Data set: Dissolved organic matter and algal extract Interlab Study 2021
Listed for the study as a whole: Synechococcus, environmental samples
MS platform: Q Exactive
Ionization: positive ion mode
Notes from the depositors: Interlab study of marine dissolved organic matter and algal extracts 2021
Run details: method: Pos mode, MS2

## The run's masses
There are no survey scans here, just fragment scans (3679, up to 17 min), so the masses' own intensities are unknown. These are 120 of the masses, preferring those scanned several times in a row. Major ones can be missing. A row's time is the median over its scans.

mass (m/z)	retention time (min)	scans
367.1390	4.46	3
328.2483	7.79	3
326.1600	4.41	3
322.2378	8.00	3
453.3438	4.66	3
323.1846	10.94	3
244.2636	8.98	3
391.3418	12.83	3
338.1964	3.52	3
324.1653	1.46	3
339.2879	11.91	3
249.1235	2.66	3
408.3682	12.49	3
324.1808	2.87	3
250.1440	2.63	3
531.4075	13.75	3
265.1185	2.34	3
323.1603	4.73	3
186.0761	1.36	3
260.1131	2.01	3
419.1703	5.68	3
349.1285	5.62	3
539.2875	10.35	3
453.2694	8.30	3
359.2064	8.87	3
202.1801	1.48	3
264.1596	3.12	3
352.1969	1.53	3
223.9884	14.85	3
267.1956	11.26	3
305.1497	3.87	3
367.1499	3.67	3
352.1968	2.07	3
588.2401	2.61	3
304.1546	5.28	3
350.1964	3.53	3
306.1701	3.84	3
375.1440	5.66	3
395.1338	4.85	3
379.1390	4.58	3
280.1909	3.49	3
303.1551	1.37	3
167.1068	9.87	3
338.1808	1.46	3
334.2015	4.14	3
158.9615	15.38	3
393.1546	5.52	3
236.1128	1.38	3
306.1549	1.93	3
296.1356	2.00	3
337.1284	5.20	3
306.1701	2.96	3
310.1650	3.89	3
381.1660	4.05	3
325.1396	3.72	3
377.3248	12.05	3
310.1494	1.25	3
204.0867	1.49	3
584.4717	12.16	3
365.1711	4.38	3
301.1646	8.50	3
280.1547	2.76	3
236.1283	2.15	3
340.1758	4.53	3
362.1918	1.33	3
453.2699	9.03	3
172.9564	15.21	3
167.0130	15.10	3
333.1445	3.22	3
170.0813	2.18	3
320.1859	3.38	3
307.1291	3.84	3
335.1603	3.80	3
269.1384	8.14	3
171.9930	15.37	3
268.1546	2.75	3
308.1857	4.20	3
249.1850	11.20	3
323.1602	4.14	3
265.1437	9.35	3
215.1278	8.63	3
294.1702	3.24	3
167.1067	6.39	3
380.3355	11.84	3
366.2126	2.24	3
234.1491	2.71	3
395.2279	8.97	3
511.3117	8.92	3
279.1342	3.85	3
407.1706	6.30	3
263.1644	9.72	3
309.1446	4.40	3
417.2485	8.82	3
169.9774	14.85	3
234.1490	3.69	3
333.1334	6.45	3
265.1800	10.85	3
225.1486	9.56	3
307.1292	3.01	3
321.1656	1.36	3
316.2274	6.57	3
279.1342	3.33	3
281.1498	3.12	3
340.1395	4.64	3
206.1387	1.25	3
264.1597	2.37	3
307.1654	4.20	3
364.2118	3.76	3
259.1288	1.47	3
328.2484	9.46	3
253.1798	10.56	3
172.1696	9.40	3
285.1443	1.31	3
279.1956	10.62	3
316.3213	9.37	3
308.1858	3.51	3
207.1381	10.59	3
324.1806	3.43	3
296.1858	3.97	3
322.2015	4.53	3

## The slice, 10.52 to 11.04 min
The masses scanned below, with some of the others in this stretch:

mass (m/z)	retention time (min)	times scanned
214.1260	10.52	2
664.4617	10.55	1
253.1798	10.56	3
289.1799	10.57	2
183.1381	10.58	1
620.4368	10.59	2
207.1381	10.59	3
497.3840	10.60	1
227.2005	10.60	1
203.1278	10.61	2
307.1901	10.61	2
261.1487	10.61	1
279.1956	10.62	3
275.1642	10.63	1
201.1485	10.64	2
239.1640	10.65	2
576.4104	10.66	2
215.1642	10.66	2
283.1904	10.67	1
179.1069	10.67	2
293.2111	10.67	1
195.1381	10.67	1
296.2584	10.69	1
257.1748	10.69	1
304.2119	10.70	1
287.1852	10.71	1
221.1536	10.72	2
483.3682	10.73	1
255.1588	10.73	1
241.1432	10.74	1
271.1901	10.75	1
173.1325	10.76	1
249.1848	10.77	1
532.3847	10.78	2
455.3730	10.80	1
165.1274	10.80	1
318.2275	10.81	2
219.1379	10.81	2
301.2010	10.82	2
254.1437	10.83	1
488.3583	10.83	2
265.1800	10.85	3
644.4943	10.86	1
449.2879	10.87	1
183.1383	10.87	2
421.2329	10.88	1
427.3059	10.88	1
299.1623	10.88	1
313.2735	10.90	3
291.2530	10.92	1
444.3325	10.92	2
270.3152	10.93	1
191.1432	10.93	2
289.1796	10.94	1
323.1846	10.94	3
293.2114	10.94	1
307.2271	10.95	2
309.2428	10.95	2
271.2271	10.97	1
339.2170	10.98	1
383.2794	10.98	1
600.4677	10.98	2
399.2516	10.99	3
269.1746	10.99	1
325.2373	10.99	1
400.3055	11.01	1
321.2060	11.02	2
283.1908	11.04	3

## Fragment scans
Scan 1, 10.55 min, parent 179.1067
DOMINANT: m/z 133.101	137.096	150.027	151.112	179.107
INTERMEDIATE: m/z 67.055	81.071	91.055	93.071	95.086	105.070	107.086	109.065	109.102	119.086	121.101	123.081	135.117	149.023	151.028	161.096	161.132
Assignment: Ion formula C11H15O2+; adduct and structure open.
Fragment ions:
- 67.055 C5H7+
- 81.071 C6H9+ (loss of C5H6O2)
- 91.055 C7H7+ (loss of C4H8O2)
- 93.071 C7H9+ (loss of C4H6O2)
- 95.086 C7H11+ (loss of C4H4O2)
- 105.070 C8H9+ (loss of C3H6O2)
- 107.086 C8H11+ (loss of C3H4O2)
- 109.065 C7H9O+ (loss of C4H6O)
- 109.102 C8H13+ (loss of C3H2O2)
- 119.086 C9H11+ (loss of C2H4O2)
- 135.117 C10H15+ (loss of CO2)
- 137.096 C9H13O+ (loss of C2H2O)
- 151.112 C10H15O+ (loss of CO)
- 161.096 C11H13O+ (loss of H2O)
- 179.107 C11H15O2+ precursor

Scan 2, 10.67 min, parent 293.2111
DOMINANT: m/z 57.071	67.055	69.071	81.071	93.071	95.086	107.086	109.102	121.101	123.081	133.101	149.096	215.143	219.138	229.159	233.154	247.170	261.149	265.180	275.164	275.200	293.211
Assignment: Best ion formula, uncertain: C18H29O3+.
Fragment ions:
- 57.071 C4H9+
- 67.055 C5H7+
- 69.071 C5H9+
- 81.071 C6H9+
- 93.071 C7H9+
- 95.086 C7H11+
- 107.086 C8H11+
- 109.102 C8H13+
- 149.096 C10H13O+
- 215.143 C15H19O+
- 219.138 C14H19O2+ (loss of C4H10O)
- 229.159 C16H21O+
- 233.154 C15H21O2+ (loss of C3H8O)
- 247.170 C16H23O2+ (loss of C2H6O)
- 265.180 C16H25O3+ (loss of C2H4)
- 275.200 C18H27O2+ (loss of H2O)
- 293.211 C18H29O3+ precursor

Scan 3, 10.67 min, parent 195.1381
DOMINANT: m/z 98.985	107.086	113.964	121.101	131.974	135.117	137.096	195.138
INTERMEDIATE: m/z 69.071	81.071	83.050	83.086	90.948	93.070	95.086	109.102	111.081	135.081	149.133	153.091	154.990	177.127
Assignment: Ion formula C12H19O2+; adduct and structure open. May be an in-source fragment.
Fragment ions:
- 69.071 C5H9+
- 81.071 C6H9+
- 83.050 C5H7O+
- 83.086 C6H11+
- 93.070 C7H9+
- 95.086 C7H11+
- 107.086 C8H11+ (loss of C4H8O2)
- 109.102 C8H13+ (loss of C4H6O2)
- 111.081 C7H11O+ (loss of C5H8O)
- 135.081 C9H11O+ (loss of C3H8O)
- 135.117 C10H15+ (loss of C2H4O2)
- 137.096 C9H13O+ (loss of C3H6O)
- 149.133 C11H17+ (loss of CH2O2)
- 153.091 C9H13O2+ (loss of C3H6)
- 177.127 C12H17O+ (loss of H2O)
- 195.138 C12H19O2+ precursor

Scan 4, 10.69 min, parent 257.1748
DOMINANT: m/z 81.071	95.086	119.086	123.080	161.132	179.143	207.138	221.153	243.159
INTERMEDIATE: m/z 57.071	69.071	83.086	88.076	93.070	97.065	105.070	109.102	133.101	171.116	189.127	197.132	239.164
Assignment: A weak lead: FA 13:2;O2 methyl ester, C14H24O4, [M+H]+.
Fragment ions:
- 57.071 C4H9+
- 69.071 C5H9+
- 81.071 C6H9+
- 83.086 C6H11+
- 93.070 C7H9+
- 95.086 C7H11+
- 97.065 C6H9O+
- 105.070 C8H9+
- 109.102 C8H13+
- 119.086 C9H11+
- 161.132 C12H17+
- 179.143 C12H19O+ (loss of C2H6O3)
- 189.127 C13H17O+
- 207.138 C13H19O2+
- 239.164 C14H23O3+ (loss of H2O)
- 243.159 C13H23O4+ (loss of CH2)

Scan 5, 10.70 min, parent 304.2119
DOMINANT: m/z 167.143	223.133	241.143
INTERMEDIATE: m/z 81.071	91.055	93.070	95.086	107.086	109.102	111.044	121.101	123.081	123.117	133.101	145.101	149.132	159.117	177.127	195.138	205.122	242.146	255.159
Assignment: Ion C15H30NO5+, likely [M+NH4]+ of C15H26O5; structure open.
Fragment ions:
- 81.071 C6H9+
- 91.055 C7H7+
- 93.070 C7H9+
- 95.086 C7H11+
- 107.086 C8H11+
- 109.102 C8H13+
- 111.044 C6H7O2+
- 123.117 C9H15+
- 145.101 C11H13+
- 149.132 C11H17+
- 159.117 C12H15+
- 167.143 C11H19O+
- 177.127 C12H17O+
- 195.138 C12H19O2+
- 205.122 C13H17O2+
- 223.133 C13H19O3+

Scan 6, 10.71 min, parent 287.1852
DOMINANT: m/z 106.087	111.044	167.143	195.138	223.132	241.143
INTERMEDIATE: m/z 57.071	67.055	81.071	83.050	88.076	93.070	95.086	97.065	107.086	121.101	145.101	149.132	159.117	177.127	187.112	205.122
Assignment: Elutes with scan 5, and together they fit one molecule, C15H26O5, as [M+NH4]+ there and [M+H]+ here. So this ion is probably C15H27O5+.
Fragment ions:
- 57.071 C4H9+
- 67.055 C5H7+
- 81.071 C6H9+
- 83.050 C5H7O+
- 93.070 C7H9+
- 95.086 C7H11+
- 97.065 C6H9O+
- 107.086 C8H11+
- 111.044 C6H7O2+
- 145.101 C11H13+
- 149.132 C11H17+
- 159.117 C12H15+
- 167.143 C11H19O+
- 177.127 C12H17O+
- 187.112 C13H15O+
- 195.138 C12H19O2+ (loss of C3H8O3)
- 205.122 C13H17O2+

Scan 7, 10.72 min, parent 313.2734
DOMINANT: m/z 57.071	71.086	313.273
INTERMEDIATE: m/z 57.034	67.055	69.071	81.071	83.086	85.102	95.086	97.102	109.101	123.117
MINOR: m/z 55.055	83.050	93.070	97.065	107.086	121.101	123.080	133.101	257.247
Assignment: A weak lead: MG 16:0, C19H38O4, [M+H-H2O]+.
Fragment ions:
- 55.055 C4H7+
- 57.034 C3H5O+
- 57.071 C4H9+
- 67.055 C5H7+
- 69.071 C5H9+
- 71.086 C5H11+
- 81.071 C6H9+
- 83.050 C5H7O+
- 83.086 C6H11+
- 85.102 C6H13+
- 93.070 C7H9+
- 95.086 C7H11+
- 97.065 C6H9O+
- 97.102 C7H13+
- 107.086 C8H11+
- 109.101 C8H13+
- 123.117 C9H15+
- 313.273 C19H37O3+ precursor

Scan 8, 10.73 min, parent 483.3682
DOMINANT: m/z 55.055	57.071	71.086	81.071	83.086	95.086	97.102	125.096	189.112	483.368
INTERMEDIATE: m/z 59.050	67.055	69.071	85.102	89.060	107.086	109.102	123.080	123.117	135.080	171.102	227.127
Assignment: Tentative formulas, best first: C28H51O6+, score 0.82. Top candidate: [M+H]+ of C28H50O6. If C28H51O6+: peaks explained: 189.112 C9H17O4+, 171.102 C9H15O3+, 135.080 C9H11O+, 125.096 C8H13O+, 123.117 C9H15+, 109.102 C8H13+, 107.086 C8H11+, 97.102 C7H13+, 95.086 C7H11+, 85.102 C6H13+, 83.086 C6H11+, 81.071 C6H9+, 71.086 C5H11+, 69.071 C5H9+, 67.055 C5H7+, 59.050 C3H7O+, 57.071 C4H9+, 55.055 C4H7+.

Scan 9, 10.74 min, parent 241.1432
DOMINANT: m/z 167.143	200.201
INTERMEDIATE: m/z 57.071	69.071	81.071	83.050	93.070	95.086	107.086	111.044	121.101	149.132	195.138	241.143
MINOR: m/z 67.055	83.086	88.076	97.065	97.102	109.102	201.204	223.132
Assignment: Best ion formula, uncertain: C13H21O4+. May be an in-source fragment.

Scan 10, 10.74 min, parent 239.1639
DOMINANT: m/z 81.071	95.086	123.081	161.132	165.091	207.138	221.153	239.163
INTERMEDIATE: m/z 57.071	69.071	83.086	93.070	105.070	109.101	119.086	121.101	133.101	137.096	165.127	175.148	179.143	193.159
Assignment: Appears at about the same time as scan 4, and the two masses fit one molecule, C14H24O4, as [M+H]+ there and [M+H-H2O]+ here. Going by this scan only: Neutral losses: H2O to 221.153, CH4O to 207.138, C2H4O2 to 179.143, CH2O2 + H2O to 175.148. Fragments with one fitting formula: 161.132 C12H17+, 119.086 C9H11+, 109.101 C8H13+, 105.070 C8H9+, 95.086 C7H11+, 93.070 C7H9+, 83.086 C6H11+, 81.071 C6H9+, 69.071 C5H9+.

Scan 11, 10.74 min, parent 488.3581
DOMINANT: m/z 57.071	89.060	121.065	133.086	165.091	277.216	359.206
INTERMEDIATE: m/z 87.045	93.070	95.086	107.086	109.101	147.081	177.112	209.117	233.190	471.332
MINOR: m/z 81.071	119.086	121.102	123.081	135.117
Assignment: Tentatively CC(C)(C)CC(C)(C)c1ccc(OCCOCCOCCOCCOCCOCCO)cc1 or a related isomer (C26H46O7, [M+NH4]+).
Chance of each structure for C26H46O7 [M+NH4]+:
- CC(C)(C)CC(C)(C)c1ccc(OCCOCCOCCOCCOCCOCCO)cc1 (0.41)
- other (0.59)
Fragment ions:
- 57.071 C4H9+
- 81.071 C6H9+
- 87.045 C4H7O2+
- 93.070 C7H9+
- 95.086 C7H11+
- 107.086 C8H11+
- 109.101 C8H13+
- 119.086 C9H11+
- 121.065 C8H9O+
- 135.117 C10H15+
- 147.081 C10H11O+
- 165.091 C10H13O2+
- 233.190 C16H25O+
- 471.332 C26H47O7+ (loss of NH3)

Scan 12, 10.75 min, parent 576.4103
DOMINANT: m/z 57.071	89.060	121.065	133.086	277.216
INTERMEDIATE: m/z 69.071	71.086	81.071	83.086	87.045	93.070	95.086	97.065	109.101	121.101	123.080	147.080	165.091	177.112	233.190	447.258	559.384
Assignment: [M+NH4]+ of C30H54O9; best candidate, uncertain: Anapoe-X-114, CC(C)(C)CC(C)(C)c1ccc(OCCOCCOCCOCCOCCOCCOCCOCCO)cc1.
Chance of each structure for C30H54O9 [M+NH4]+:
- Anapoe-X-114, CC(C)(C)CC(C)(C)c1ccc(OCCOCCOCCOCCOCCOCCOCCOCCO)cc1 (0.51)
- CCCCCCCCc1ccc(OCCOCCOCCOCCOCCOCCOCCOCCO)cc1 (0.11)
- other (0.38)
Fragment ions:
- 57.071 C4H9+
- 69.071 C5H9+
- 71.086 C5H11+
- 81.071 C6H9+
- 83.086 C6H11+
- 87.045 C4H7O2+
- 89.060 C4H9O2+
- 93.070 C7H9+
- 95.086 C7H11+
- 97.065 C6H9O+
- 109.101 C8H13+
- 121.065 C8H9O+
- 147.080 C10H11O+
- 165.091 C10H13O2+
- 177.112 C8H17O4+
- 233.190 C16H25O+
- 277.216 C18H29O2+
- 559.384 C30H55O9+ (loss of NH3)

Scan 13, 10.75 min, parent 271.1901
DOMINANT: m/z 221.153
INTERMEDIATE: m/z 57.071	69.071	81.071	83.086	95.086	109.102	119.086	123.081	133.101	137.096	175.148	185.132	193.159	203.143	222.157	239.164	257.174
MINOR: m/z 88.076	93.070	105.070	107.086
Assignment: A weak lead: FA 14:2;O2 methyl ester, C15H26O4, [M+H]+.
Fragment ions:
- 57.071 C4H9+
- 69.071 C5H9+
- 81.071 C6H9+
- 83.086 C6H11+
- 93.070 C7H9+
- 95.086 C7H11+
- 105.070 C8H9+
- 107.086 C8H11+
- 109.102 C8H13+
- 119.086 C9H11+
- 137.096 C9H13O+
- 175.148 C13H19+
- 185.132 C14H17+
- 193.159 C13H21O+ (loss of C2H6O3)
- 203.143 C14H19O+
- 221.153 C14H21O2+
- 239.164 C14H23O3+ (loss of CH4O)

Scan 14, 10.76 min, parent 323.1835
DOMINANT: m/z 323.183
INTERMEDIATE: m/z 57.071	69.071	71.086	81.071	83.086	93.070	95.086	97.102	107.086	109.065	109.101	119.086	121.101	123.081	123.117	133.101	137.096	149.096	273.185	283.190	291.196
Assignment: Ion C16H28NaO5+, likely [M+Na]+ of C16H28O5; structure open. This ion alone may not settle the call.
Fragment ions:
- 57.071 C4H9+
- 69.071 C5H9+
- 71.086 C5H11+
- 81.071 C6H9+
- 83.086 C6H11+
- 93.070 C7H9+
- 95.086 C7H11+
- 97.102 C7H13+
- 107.086 C8H11+
- 109.065 C7H9O+
- 109.101 C8H13+
- 119.086 C9H11+
- 123.117 C9H15+
- 137.096 C9H13O+
- 149.096 C10H13O+
- 283.190 C16H27O4+ (loss of HNaO)
- 323.183 C16H28NaO5+ precursor

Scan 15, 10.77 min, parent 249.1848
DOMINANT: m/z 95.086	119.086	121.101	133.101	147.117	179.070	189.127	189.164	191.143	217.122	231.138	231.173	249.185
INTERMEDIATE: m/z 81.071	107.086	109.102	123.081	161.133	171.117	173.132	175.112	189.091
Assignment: Ion formula C16H25O2+; adduct and structure open.
Fragment ions:
- 81.071 C6H9+
- 95.086 C7H11+
- 107.086 C8H11+
- 109.102 C8H13+
- 119.086 C9H11+
- 147.117 C11H15+
- 161.133 C12H17+ (loss of C4H8O2)
- 171.117 C13H15+
- 173.132 C13H17+ (loss of C3H8O2)
- 175.112 C12H15O+ (loss of C4H10O)
- 189.127 C13H17O+ (loss of C3H8O)
- 189.164 C14H21+ (loss of C2H4O2)
- 191.143 C13H19O+ (loss of C3H6O)
- 249.185 C16H25O2+ precursor

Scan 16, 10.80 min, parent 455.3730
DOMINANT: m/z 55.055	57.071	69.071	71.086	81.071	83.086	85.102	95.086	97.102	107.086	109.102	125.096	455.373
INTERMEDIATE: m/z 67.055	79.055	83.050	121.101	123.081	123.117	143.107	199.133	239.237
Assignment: Best ion formula, uncertain: C27H51O5+.
Fragment ions:
- 55.055 C4H7+
- 57.071 C4H9+
- 67.055 C5H7+
- 69.071 C5H9+
- 71.086 C5H11+
- 79.055 C6H7+
- 81.071 C6H9+
- 83.050 C5H7O+
- 83.086 C6H11+
- 85.102 C6H13+
- 95.086 C7H11+
- 97.102 C7H13+
- 107.086 C8H11+
- 109.102 C8H13+
- 123.117 C9H15+
- 125.096 C8H13O+
- 143.107 C8H15O2+
- 199.133 C11H19O3+
- 239.237 C16H31O+
- 455.373 C27H51O5+ precursor

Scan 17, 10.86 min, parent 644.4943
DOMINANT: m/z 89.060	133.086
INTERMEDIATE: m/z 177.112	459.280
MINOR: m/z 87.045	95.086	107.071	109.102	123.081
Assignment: Ion C32H70NO11+, likely [M+NH4]+ of C32H66O11; structure open.
Chance of each structure for C32H66O11 [M+NH4]+:
- CCCCCCCCCCCCOCCOCCOCCOCCOCCOCCOCCOCCOCCOCCO (0.37)
- CC(C)CC(C)CC(CC(C)C)OCCOCCOCCOCCOCCOCCOCCOCCOCCOCCO (0.06)
- CCCCCCCCCCC(C)OCCOCCOCCOCCOCCOCCOCCOCCOCCOCCO (in silico) (0.04)
- other (0.53)
Fragment ions:
- 87.045 C4H7O2+
- 89.060 C4H9O2+
- 95.086 C7H11+
- 107.071 C4H11O3+
- 109.102 C8H13+
- 177.112 C8H17O4+
- 459.280 C20H43O11+

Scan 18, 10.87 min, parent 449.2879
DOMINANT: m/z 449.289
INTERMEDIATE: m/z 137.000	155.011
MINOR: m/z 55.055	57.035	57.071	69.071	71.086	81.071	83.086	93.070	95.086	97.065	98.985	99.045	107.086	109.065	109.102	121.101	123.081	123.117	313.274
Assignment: Best ion formula, uncertain: C24H42NaO6+. This ion alone may not settle the call.
Fragment ions:
- 55.055 C4H7+
- 57.035 C3H5O+
- 57.071 C4H9+
- 69.071 C5H9+
- 71.086 C5H11+
- 81.071 C6H9+
- 83.086 C6H11+
- 93.070 C7H9+
- 95.086 C7H11+
- 97.065 C6H9O+
- 99.045 C5H7O2+
- 107.086 C8H11+
- 109.065 C7H9O+
- 109.102 C8H13+
- 123.117 C9H15+
- 313.274 C19H37O3+
- 449.289 C24H42NaO6+ precursor

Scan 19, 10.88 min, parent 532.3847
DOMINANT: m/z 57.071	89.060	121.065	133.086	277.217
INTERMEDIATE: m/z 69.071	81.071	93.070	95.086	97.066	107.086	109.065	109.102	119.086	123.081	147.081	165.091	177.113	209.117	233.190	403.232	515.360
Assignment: [M+NH4]+ of C28H50O8, probably CC(C)(C)CC(C)(C)c1ccc(OCCOCCOCCOCCOCCOCCOCCO)cc1.
Chance of each structure for C28H50O8 [M+NH4]+:
- CC(C)(C)CC(C)(C)c1ccc(OCCOCCOCCOCCOCCOCCOCCO)cc1 (0.73)
- other (0.27)
Fragment ions:
- 57.071 C4H9+ (piece *C(C)(C)C)
- 69.071 C5H9+
- 81.071 C6H9+
- 93.070 C7H9+
- 95.086 C7H11+
- 97.066 C6H9O+
- 107.086 C8H11+
- 109.065 C7H9O+
- 109.102 C8H13+
- 119.086 C9H11+
- 121.065 C8H9O+
- 147.081 C10H11O+
- 165.091 C10H13O2+
- 233.190 C16H25O+ (piece *CCOc1ccc(C(C)(C)CC(C)(C)C)cc1)
- 277.217 C18H29O2+ (piece *CCOCCOc1ccc(C(C)(C)CC(C)(C)C)cc1)
- 403.232 C20H35O8+ (piece *c1ccc(OCCOCCOCCOCCOCCOCCOCCO)cc1)
- 515.360 C28H51O8+ (loss of NH3)

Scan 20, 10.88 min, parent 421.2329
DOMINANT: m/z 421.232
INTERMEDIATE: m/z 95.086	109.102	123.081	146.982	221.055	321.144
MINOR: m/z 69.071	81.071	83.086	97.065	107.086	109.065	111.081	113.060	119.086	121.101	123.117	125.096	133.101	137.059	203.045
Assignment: [M+Na]+ of C18H39O7P; best candidate, uncertain: Tri(butoxyethyl)phosphate, CCCCOCCOP(=O)(OCCOCCCC)OCCOCCCC.
Chance of each structure for C18H39O7P [M+Na]+:
- Tri(butoxyethyl)phosphate, CCCCOCCOP(=O)(OCCOCCCC)OCCOCCCC (0.65)
- other (0.35)
Fragment ions:
- 69.071 C5H9+
- 81.071 C6H9+
- 83.086 C6H11+
- 95.086 C7H11+
- 97.065 C6H9O+
- 107.086 C8H11+
- 109.065 C7H9O+
- 109.102 C8H13+
- 111.081 C7H11O+
- 113.060 C6H9O2+
- 119.086 C9H11+
- 123.117 C9H15+
- 125.096 C8H13O+
- 137.059 C8H9O2+
- 146.982 C2H5NaO4P+
- 203.045 C6H13NaO4P+
- 221.055 C6H15NaO5P+
- 321.144 C12H27NaO6P+
- 421.232 C18H39NaO7P+ precursor

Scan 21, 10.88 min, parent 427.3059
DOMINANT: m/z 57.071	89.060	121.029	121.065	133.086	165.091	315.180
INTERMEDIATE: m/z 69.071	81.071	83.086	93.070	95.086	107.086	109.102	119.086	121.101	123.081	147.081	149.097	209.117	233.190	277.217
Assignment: Fragments with one fitting formula: 149.097 C10H13O+, 121.065 C8H9O+, 119.086 C9H11+, 109.102 C8H13+, 107.086 C8H11+, 95.086 C7H11+, 93.070 C7H9+, 89.060 C4H9O2+, 83.086 C6H11+, 81.071 C6H9+, 69.071 C5H9+.

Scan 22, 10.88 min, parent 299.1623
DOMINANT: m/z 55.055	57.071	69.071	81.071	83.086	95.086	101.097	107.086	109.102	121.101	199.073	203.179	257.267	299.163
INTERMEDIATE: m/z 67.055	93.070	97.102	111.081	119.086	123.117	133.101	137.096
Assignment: Best ion formula, uncertain: C12H28O6P+. May be an in-source fragment.
Fragment ions:
- 55.055 C4H7+
- 57.071 C4H9+
- 67.055 C5H7+
- 69.071 C5H9+
- 81.071 C6H9+
- 83.086 C6H11+
- 93.070 C7H9+
- 95.086 C7H11+
- 97.102 C7H13+
- 101.097 C6H13O+
- 107.086 C8H11+
- 109.102 C8H13+
- 111.081 C7H11O+
- 119.086 C9H11+
- 123.117 C9H15+
- 137.096 C9H13O+
- 199.073 C6H16O5P+
- 299.163 C12H28O6P+ precursor

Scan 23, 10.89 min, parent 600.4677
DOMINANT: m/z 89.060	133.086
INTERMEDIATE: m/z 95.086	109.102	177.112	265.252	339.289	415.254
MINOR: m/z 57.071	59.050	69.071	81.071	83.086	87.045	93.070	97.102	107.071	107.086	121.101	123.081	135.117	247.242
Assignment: [M+NH4]+ of C30H62O10; probably Polidocanol, CCCCCCCCCCCCOCCOCCOCCOCCOCCOCCOCCOCCOCCO or a near isomer.
Fragment ions:
- 57.071 C4H9+
- 59.050 C3H7O+
- 69.071 C5H9+
- 81.071 C6H9+
- 83.086 C6H11+
- 87.045 C4H7O2+
- 89.060 C4H9O2+
- 93.070 C7H9+
- 95.086 C7H11+
- 97.102 C7H13+
- 107.071 C4H11O3+
- 107.086 C8H11+
- 109.102 C8H13+
- 135.117 C10H15+
- 177.112 C8H17O4+
- 265.252 C18H33O+
- 415.254 C18H39O10+

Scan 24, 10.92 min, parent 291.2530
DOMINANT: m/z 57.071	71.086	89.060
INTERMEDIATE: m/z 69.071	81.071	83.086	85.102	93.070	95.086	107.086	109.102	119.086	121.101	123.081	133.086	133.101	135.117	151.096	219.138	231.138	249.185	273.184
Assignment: Tentatively 2-[2-(2-decoxyethoxy)ethoxy]ethanol, CCCCCCCCCCOCCOCCOCCO or a related isomer (C16H34O4, [M+H]+). Class: Organooxygen compounds.
Fragment ions:
- 57.071 C4H9+
- 69.071 C5H9+
- 71.086 C5H11+
- 81.071 C6H9+
- 83.086 C6H11+
- 85.102 C6H13+
- 93.070 C7H9+
- 95.086 C7H11+
- 107.086 C8H11+
- 109.102 C8H13+
- 119.086 C9H11+
- 135.117 C10H15+
- 151.096 C6H15O4+

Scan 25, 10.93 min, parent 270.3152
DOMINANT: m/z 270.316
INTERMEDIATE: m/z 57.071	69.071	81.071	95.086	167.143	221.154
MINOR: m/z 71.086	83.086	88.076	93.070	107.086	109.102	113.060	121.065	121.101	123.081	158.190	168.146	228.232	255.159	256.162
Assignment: Best ion formula, uncertain: C18H40N+.

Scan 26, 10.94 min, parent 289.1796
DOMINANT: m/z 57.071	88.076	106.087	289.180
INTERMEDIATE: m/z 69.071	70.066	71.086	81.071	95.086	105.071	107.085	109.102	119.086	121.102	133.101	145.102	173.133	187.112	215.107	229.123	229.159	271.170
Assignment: Neutral losses: H2O to 271.170, C2H4O2 to 229.159. Fragments with one fitting formula: 173.133 C13H17+, 145.102 C11H13+, 119.086 C9H11+, 109.102 C8H13+, 105.071 C8H9+, 95.086 C7H11+, 88.076 C4H10NO+, 81.071 C6H9+, 71.086 C5H11+.

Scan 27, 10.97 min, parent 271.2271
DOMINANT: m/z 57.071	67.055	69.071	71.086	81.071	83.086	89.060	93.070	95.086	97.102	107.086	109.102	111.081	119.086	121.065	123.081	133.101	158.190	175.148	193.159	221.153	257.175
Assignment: Best ion formula, uncertain: C16H31O3+.
Fragment ions:
- 57.071 C4H9+
- 67.055 C5H7+
- 69.071 C5H9+
- 71.086 C5H11+
- 81.071 C6H9+
- 83.086 C6H11+
- 93.070 C7H9+
- 95.086 C7H11+
- 97.102 C7H13+
- 107.086 C8H11+
- 109.102 C8H13+
- 111.081 C7H11O+
- 119.086 C9H11+
- 121.065 C8H9O+
- 175.148 C13H19+
- 193.159 C13H21O+

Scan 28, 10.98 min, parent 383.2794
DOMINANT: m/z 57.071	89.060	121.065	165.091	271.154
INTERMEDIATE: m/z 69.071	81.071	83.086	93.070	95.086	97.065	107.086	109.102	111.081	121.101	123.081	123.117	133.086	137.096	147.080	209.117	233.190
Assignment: Tentatively Triton X-45(n=4), CC(C)(C)CC(C)(C)c1ccc(OCCOCCOCCOCCO)cc1 or a related isomer (C22H38O5, [M+H]+).
Chance of each structure for C22H38O5 [M+H]+:
- Triton X-45(n=4), CC(C)(C)CC(C)(C)c1ccc(OCCOCCOCCOCCO)cc1 (0.29)
- other (0.71)
Fragment ions:
- 57.071 C4H9+
- 69.071 C5H9+
- 81.071 C6H9+
- 83.086 C6H11+
- 93.070 C7H9+
- 95.086 C7H11+
- 97.065 C6H9O+
- 107.086 C8H11+
- 109.102 C8H13+
- 111.081 C7H11O+
- 121.065 C8H9O+
- 123.117 C9H15+
- 137.096 C9H13O+
- 147.080 C10H11O+
- 165.091 C10H13O2+
- 233.190 C16H25O+
- 271.154 C14H23O5+

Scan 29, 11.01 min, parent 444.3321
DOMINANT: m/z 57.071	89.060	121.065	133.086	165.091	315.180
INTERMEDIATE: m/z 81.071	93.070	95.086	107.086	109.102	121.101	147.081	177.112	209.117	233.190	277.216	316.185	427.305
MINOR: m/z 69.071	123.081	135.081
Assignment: Tentatively CC(C)(C)CC(C)(C)c1ccc(OCCOCCOCCOCCOCCO)cc1 or a related isomer (C24H42O6, [M+NH4]+).
Chance of each structure for C24H42O6 [M+NH4]+:
- CC(C)(C)CC(C)(C)c1ccc(OCCOCCOCCOCCOCCO)cc1 (0.50)
- other (0.50)
Fragment ions:
- 57.071 C4H9+
- 69.071 C5H9+
- 81.071 C6H9+
- 93.070 C7H9+
- 95.086 C7H11+
- 107.086 C8H11+
- 109.102 C8H13+
- 121.065 C8H9O+
- 135.081 C9H11O+
- 147.081 C10H11O+
- 165.091 C10H13O2+
- 233.190 C16H25O+
- 315.180 C16H27O6+
- 427.305 C24H43O6+ (loss of NH3)

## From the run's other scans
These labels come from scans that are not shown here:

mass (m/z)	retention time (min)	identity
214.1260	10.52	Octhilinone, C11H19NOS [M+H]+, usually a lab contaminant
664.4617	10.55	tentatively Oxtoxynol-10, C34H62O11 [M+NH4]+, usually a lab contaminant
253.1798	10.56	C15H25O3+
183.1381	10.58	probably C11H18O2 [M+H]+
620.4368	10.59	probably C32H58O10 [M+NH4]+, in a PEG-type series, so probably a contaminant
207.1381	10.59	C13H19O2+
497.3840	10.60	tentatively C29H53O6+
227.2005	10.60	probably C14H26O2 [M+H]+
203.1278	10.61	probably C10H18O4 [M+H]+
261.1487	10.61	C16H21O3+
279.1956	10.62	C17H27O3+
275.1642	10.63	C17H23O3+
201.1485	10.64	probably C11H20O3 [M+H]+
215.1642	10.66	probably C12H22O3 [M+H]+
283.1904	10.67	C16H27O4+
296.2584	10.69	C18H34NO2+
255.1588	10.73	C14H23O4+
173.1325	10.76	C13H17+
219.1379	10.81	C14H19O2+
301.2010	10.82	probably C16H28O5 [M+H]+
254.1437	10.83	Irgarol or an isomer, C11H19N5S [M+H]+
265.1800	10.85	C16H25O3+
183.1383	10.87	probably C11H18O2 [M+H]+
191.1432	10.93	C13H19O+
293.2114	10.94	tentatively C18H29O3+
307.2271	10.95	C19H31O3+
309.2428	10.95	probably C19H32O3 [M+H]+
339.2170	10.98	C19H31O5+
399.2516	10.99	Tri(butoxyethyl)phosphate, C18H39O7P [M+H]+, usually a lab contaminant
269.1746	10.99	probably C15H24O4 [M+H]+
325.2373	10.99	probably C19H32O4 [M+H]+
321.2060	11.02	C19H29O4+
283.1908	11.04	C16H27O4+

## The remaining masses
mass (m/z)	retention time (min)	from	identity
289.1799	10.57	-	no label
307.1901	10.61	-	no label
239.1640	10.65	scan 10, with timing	probably [M+H-H2O]+ of the molecule that gives 257.1748 (tentatively FA 13:2;O2 methyl ester)
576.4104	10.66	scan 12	tentatively Anapoe-X-114, C30H54O9 [M+NH4]+, usually a lab contaminant
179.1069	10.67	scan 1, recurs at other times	C11H15O2+ (perhaps background, or a peak's tail)
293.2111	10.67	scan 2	tentatively C18H29O3+
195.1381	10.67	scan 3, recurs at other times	C12H19O2+ (perhaps background, or a peak's tail)
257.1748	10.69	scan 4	tentatively FA 13:2;O2 methyl ester, C14H24O4 [M+H]+
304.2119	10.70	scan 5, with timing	probably [M+NH4]+ of the molecule that gives 287.1852 (C15H26O5)
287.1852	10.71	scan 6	probably C15H26O5 [M+H]+
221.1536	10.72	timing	probably [M+H-2H2O]+ of the molecule that gives 257.1748 (tentatively FA 13:2;O2 methyl ester)
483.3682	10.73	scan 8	no label
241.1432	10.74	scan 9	tentatively C13H21O4+
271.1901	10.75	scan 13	tentatively FA 14:2;O2 methyl ester, C15H26O4 [M+H]+
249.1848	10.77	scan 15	C16H25O2+
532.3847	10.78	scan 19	likely CC(C)(C)CC(C)(C)c1ccc(OCCOCCOCCOCCOCCOCCOCCO)cc1, C28H50O8 [M+NH4]+, usually a lab contaminant
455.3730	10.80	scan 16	tentatively C27H51O5+
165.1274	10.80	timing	probably [M+H-H2O]+ of the molecule that gives 183.1383 (C11H18O2)
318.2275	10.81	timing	probably [M+NH4]+ of the molecule that gives 301.2010 (C16H28O5)
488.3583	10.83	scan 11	tentatively CC(C)(C)CC(C)(C)c1ccc(OCCOCCOCCOCCOCCOCCO)cc1 or an isomer, C26H46O7 [M+NH4]+, usually a lab contaminant
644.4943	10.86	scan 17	probably C32H66O11 [M+NH4]+
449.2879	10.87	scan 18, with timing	probably [M+Na]+ of the molecule that gives 444.3325 (tentatively CC(C)(C)CC(C)(C)c1ccc(OCCOCCOCCOCCOCCO)cc1 or an isomer), usually a lab contaminant
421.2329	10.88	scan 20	tentatively Tri(butoxyethyl)phosphate, C18H39O7P [M+Na]+, usually a lab contaminant
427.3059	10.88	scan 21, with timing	probably [M+H]+ of the molecule that gives 444.3325 (tentatively CC(C)(C)CC(C)(C)c1ccc(OCCOCCOCCOCCOCCO)cc1 or an isomer), usually a lab contaminant
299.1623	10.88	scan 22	tentatively C12H28O6P+
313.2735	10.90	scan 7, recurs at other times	tentatively MG 16:0, C19H38O4 [M+H-H2O]+ (perhaps background, or a peak's tail)
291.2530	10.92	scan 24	tentatively 2-[2-(2-decoxyethoxy)ethoxy]ethanol or an isomer, C16H34O4 [M+H]+, usually a lab contaminant
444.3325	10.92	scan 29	tentatively CC(C)(C)CC(C)(C)c1ccc(OCCOCCOCCOCCOCCO)cc1 or an isomer, C24H42O6 [M+NH4]+, usually a lab contaminant
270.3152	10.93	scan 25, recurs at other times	tentatively C18H40N+ (perhaps background, or a peak's tail)
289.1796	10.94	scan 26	no label
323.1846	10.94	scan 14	probably C16H28O5 [M+Na]+
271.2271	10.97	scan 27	tentatively C16H31O3+
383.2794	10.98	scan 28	tentatively Triton X-45(n=4) or an isomer, C22H38O5 [M+H]+, usually a lab contaminant
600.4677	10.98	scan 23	likely Polidocanol or an isomer, C30H62O10 [M+NH4]+, usually a lab contaminant
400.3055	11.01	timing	probably [M+NH4]+ of the molecule that gives 383.2794 (tentatively Triton X-45(n=4) or an isomer), usually a lab contaminant

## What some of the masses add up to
- At 10.69 min, 3 masses probably come from one molecule, tentatively FA 13:2;O2 methyl ester (C14H24O4): 257.1748 [M+H]+, 239.1640 [M+H-H2O]+ and 221.1536 [M+H-2H2O]+.
- At 10.71 min, 2 masses probably come from one molecule, C15H26O5: 287.1852 [M+H]+ and 304.2119 [M+NH4]+.
- At 10.82 min, 2 masses probably come from one molecule, C16H28O5: 301.2010 [M+H]+ and 318.2275 [M+NH4]+.
- At 10.87 min, 2 masses probably come from one molecule, C11H18O2: 183.1383 [M+H]+ and 165.1274 [M+H-H2O]+.
- At 10.92 min, 3 masses probably come from one molecule, tentatively CC(C)(C)CC(C)(C)c1ccc(OCCOCCOCCOCCOCCO)cc1 or an isomer (C24H42O6), usually a lab contaminant: 444.3325 [M+NH4]+, 427.3059 [M+H]+ and 449.2879 [M+Na]+.
- At 10.98 min, 2 masses probably come from one molecule, tentatively Triton X-45(n=4) or an isomer (C22H38O5), usually a lab contaminant: 383.2794 [M+H]+ and 400.3055 [M+NH4]+.